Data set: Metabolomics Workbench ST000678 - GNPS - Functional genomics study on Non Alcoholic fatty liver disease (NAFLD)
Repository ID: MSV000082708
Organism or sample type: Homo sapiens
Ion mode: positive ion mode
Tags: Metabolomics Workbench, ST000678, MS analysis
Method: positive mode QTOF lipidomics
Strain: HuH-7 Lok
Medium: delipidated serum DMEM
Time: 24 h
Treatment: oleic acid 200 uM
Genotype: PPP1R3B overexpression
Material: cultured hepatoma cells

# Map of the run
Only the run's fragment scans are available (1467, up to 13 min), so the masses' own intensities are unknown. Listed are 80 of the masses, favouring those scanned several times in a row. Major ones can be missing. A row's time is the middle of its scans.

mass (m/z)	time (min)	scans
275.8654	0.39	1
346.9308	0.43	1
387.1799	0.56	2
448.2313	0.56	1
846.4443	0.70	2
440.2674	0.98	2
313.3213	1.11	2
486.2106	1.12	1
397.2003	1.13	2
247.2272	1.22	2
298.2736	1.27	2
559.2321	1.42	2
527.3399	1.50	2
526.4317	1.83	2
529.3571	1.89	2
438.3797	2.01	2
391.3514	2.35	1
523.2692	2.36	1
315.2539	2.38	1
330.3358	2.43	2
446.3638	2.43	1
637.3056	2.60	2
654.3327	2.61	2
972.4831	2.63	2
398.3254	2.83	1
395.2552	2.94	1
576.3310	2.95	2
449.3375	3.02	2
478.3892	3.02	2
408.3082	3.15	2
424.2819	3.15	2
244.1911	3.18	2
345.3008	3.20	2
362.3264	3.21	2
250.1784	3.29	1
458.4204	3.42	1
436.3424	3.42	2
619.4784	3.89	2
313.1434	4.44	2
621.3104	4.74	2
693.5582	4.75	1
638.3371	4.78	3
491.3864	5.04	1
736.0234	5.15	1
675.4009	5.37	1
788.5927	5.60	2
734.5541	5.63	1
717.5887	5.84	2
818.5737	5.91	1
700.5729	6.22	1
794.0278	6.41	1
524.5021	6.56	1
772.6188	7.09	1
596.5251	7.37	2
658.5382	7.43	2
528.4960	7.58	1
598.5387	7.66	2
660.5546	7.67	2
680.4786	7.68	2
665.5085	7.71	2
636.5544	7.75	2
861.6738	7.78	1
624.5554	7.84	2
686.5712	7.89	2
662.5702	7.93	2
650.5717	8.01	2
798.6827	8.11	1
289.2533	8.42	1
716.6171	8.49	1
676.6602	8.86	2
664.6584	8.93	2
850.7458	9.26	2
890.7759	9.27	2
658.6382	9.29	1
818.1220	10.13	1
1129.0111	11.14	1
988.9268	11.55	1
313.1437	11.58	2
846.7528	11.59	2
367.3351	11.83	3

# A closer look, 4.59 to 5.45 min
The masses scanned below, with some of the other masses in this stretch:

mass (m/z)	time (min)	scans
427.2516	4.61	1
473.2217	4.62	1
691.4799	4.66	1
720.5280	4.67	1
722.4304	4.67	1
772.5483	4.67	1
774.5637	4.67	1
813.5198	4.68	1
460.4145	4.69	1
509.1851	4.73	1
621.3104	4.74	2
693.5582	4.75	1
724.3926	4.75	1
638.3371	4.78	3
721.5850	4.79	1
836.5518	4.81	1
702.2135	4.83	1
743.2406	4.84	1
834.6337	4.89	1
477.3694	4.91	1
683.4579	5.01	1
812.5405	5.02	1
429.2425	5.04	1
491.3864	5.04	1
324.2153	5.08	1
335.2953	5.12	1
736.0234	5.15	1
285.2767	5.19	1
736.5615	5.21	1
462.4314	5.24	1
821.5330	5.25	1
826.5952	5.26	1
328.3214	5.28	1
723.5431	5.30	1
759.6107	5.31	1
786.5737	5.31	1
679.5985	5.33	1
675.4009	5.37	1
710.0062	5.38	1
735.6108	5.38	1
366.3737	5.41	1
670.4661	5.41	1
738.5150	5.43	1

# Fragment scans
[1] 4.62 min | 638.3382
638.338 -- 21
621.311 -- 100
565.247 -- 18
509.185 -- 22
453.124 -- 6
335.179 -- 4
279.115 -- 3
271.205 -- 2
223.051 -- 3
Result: Ion formula probably C33H54NO7P2+.
Ranked candidates for C33H50O7P2 [M+NH4]+:
- CC(C)(C)c1ccc(OP2OCC3(CO2)COP(=O)(Oc2ccc(C(C)(C)C)cc2C(C)(C)C)OC3)c(C(C)(C)C)c1 0.39
- not listed 0.61
Fragment ions:
- 453.124 C21H27O7P2+ (loss of C12H27N)
- 509.185 C25H35O7P2+ (loss of C8H19N)
- 565.247 C29H43O7P2+ (loss of C4H11N)
- 621.311 C33H51O7P2+ (loss of NH3)
- 638.338 C33H54NO7P2+ (precursor)

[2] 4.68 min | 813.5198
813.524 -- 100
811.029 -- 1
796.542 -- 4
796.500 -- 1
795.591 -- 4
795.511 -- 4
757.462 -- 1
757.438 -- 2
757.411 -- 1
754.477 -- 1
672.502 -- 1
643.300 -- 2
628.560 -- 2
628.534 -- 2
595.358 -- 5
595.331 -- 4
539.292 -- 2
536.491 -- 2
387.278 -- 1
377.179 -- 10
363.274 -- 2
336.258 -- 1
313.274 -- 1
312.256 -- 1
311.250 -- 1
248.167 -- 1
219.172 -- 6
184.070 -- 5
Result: Precursor loses H2O to 795.511, C4H8 to 757.462. Formula: undetermined. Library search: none.

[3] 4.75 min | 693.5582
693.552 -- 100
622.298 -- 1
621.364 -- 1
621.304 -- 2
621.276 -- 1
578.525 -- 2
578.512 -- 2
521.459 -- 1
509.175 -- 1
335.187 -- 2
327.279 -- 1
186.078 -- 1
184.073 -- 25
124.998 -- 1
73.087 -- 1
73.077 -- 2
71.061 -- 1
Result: Small ions: 73.077 C3H9N2+, 71.061 C3H7N2+. Formula: undetermined. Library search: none.

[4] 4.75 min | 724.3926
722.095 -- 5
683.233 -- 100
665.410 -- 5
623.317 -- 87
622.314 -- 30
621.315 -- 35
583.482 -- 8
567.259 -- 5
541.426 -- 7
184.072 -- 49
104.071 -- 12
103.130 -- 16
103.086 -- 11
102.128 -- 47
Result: Small ions: 104.071 C4H10NO2+, 103.086 C4H11N2O+, 102.128 C6H16N+. Formula: undetermined. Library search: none.

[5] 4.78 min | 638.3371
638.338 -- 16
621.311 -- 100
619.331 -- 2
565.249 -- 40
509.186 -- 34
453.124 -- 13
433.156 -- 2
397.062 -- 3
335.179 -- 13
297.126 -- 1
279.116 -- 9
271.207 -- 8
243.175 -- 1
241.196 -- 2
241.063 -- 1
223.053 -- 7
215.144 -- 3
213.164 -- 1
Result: Ion formula probably C33H54NO7P2+.
Ranked candidates for C33H50O7P2 [M+NH4]+:
- CC(C)(C)c1ccc(OP2OCC3(CO2)COP(=O)(Oc2ccc(C(C)(C)C)cc2C(C)(C)C)OC3)c(C(C)(C)C)c1 0.39
- not listed 0.61
Fragment ions:
- 271.207 C19H27O+
- 453.124 C21H27O7P2+ (loss of C12H27N)
- 509.186 C25H35O7P2+ (loss of C8H19N)
- 565.249 C29H43O7P2+ (loss of C4H11N)
- 621.311 C33H51O7P2+ (loss of NH3)
- 638.338 C33H54NO7P2+ (precursor)

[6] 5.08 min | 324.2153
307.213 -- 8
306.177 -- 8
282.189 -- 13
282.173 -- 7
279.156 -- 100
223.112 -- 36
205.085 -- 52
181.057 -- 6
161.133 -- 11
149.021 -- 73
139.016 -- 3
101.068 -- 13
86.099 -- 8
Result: Ion formula probably C18H30NO4+. A better scan would help confirm this.

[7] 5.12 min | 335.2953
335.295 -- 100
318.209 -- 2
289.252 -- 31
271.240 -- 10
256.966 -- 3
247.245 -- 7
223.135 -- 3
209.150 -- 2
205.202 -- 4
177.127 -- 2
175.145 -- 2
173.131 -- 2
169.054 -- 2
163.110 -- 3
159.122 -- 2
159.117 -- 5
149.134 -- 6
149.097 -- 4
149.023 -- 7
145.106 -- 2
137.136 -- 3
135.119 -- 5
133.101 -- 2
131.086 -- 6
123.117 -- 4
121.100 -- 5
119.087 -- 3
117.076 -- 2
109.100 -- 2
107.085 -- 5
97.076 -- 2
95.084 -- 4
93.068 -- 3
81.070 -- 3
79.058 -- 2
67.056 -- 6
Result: Tentatively the lipid FA 20:3 ethyl ester (C22H38O2, [M+H]+). A better scan would help confirm this.
Fragment ions:
- 81.070 C6H9+
- 107.085 C8H11+
- 109.100 C8H13+
- 121.100 C9H13+
- 123.117 C9H15+
- 131.086 C10H11+
- 133.101 C10H13+
- 159.117 C12H15+
- 177.127 C12H17O+ (loss of C10H22O)
- 271.240 C20H31+
- 289.252 C20H33O+ (loss of C2H6O)
- 335.295 C22H39O2+ (precursor)

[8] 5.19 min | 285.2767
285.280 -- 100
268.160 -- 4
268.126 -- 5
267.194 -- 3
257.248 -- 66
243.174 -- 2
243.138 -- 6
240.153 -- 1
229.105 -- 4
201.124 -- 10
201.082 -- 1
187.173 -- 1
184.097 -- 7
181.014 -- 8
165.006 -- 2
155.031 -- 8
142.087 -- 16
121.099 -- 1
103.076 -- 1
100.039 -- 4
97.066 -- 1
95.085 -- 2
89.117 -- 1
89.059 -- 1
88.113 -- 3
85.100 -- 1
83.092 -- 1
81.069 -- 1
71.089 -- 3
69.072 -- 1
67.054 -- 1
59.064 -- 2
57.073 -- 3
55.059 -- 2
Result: Formula: undetermined. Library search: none.

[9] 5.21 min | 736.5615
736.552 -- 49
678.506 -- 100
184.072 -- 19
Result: Ion formula probably C44H71N7NaO+.
Fragment ions:
- 678.506 C42H65N5NaO+ (loss of C2H6N2)

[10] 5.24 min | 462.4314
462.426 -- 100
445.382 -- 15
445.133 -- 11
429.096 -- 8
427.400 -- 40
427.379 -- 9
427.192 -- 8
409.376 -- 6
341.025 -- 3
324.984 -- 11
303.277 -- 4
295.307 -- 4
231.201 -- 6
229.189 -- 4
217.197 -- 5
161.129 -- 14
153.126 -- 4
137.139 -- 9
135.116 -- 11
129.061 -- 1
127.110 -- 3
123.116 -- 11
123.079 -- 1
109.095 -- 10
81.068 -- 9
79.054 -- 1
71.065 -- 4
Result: Ion formula probably C30H56NO2+. A better scan would help confirm this.

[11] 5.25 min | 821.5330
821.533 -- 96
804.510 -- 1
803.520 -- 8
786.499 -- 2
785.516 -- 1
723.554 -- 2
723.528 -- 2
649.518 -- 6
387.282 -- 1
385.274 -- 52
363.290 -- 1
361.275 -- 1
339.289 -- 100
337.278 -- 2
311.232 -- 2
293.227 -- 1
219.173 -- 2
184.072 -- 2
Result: Ion formula probably C46H78O10P+.
Fragment ions:
- 339.289 C21H39O3+
- 803.520 C46H76O9P+ (loss of H2O)
- 821.533 C46H78O10P+ (precursor)

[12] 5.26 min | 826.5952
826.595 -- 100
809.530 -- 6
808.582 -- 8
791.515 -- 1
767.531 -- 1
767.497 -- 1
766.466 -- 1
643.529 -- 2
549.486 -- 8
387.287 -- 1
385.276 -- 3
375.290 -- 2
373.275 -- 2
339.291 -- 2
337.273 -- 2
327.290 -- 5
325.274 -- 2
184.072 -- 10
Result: Ion formula probably C46H85NO9P+.
Fragment ions:
- 184.072 C5H15NO4P+
- 325.274 C20H37O3+
- 327.290 C20H39O3+
- 337.273 C21H37O3+
- 339.291 C21H39O3+
- 373.275 C24H37O3+
- 375.290 C24H39O3+
- 387.287 C25H39O3+
- 549.486 C35H65O4+
- 643.529 C41H71O5+ (loss of C5H14NO4P)
- 808.582 C46H83NO8P+ (loss of H2O)
- 826.595 C46H85NO9P+ (precursor)

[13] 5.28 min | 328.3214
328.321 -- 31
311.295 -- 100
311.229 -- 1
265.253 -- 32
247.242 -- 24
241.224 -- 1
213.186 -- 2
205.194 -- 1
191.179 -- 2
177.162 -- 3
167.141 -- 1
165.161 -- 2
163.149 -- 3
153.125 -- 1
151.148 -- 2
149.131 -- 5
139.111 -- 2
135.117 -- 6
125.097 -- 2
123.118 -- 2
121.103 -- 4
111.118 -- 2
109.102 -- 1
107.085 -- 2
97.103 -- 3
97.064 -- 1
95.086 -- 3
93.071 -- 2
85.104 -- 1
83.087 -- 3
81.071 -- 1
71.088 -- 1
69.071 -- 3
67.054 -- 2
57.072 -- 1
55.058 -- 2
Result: Likely the lipid FA 18:1 ethyl ester (C20H38O2, [M+NH4]+).
Fragment ions:
- 135.117 C10H15+
- 247.242 C18H31+
- 265.253 C18H33O+
- 311.295 C20H39O2+ (loss of NH3)
- 328.321 C20H42NO2+ (precursor)

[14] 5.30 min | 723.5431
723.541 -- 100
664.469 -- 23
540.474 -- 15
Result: Tentatively the lipid SM 34:2;O2 (C39H77N2O6P, [M+Na]+).
Fragment ions:
- 664.469 C36H68NNaO6P+ (loss of C3H9N)
- 723.541 C39H77N2NaO6P+ (precursor)

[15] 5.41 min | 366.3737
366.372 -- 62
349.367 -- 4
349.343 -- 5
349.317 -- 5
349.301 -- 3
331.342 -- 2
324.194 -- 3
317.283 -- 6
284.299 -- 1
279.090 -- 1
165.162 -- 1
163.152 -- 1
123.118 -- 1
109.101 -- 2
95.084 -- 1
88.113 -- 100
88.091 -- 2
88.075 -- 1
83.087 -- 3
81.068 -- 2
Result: Ion formula probably C24H48NO+. A better scan would help confirm this.
Fragment ions:
- 88.113 C5H14N+
- 366.372 C24H48NO+ (precursor)

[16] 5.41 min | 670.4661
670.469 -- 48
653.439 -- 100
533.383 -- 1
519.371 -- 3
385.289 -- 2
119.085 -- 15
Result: Likely formula C40H60O7 ([M+NH4]+, ion C40H64NO7+).
Fragment ions:
- 119.085 C9H11+
- 653.439 C40H61O7+ (loss of NH3)
- 670.469 C40H64NO7+ (precursor)

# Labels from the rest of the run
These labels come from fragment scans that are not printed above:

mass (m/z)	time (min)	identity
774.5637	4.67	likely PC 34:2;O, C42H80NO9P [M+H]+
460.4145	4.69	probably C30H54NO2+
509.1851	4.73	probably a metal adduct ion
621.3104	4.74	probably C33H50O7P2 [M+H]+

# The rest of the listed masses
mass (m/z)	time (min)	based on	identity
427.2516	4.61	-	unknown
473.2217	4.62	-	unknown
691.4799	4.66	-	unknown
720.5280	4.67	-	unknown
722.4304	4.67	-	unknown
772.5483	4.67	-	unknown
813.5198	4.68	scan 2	unknown
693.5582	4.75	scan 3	unknown
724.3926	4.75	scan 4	unknown
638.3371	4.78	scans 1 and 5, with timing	probably [M+NH4]+ of the molecule that gives 621.3104 (C33H50O7P2)
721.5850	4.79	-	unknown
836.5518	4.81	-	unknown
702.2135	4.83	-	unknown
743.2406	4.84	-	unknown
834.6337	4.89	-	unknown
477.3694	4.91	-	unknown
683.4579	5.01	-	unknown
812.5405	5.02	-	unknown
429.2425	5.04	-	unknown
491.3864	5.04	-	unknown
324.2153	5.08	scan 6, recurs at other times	tentatively C18H30NO4+ (perhaps background, or a peak's tail)
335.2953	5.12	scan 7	tentatively FA 20:3 ethyl ester, C22H38O2 [M+H]+
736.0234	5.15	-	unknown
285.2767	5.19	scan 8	unknown
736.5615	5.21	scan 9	tentatively C44H71N7NaO+
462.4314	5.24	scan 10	tentatively C30H56NO2+
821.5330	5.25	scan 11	tentatively C46H78O10P+
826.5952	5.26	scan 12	tentatively C46H85NO9P+
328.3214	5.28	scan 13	likely FA 18:1 ethyl ester, C20H38O2 [M+NH4]+
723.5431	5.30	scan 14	tentatively SM 34:2;O2, C39H77N2O6P [M+Na]+
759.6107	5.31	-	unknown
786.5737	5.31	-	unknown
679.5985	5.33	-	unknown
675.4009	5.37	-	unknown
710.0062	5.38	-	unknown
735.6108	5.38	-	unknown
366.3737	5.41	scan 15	tentatively C24H48NO+
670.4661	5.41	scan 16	probably C40H60O7 [M+NH4]+
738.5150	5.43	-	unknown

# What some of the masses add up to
- At 4.74 min, 2 masses probably come from one molecule, C33H50O7P2: 621.3104 [M+H]+ and 638.3371 [M+NH4]+.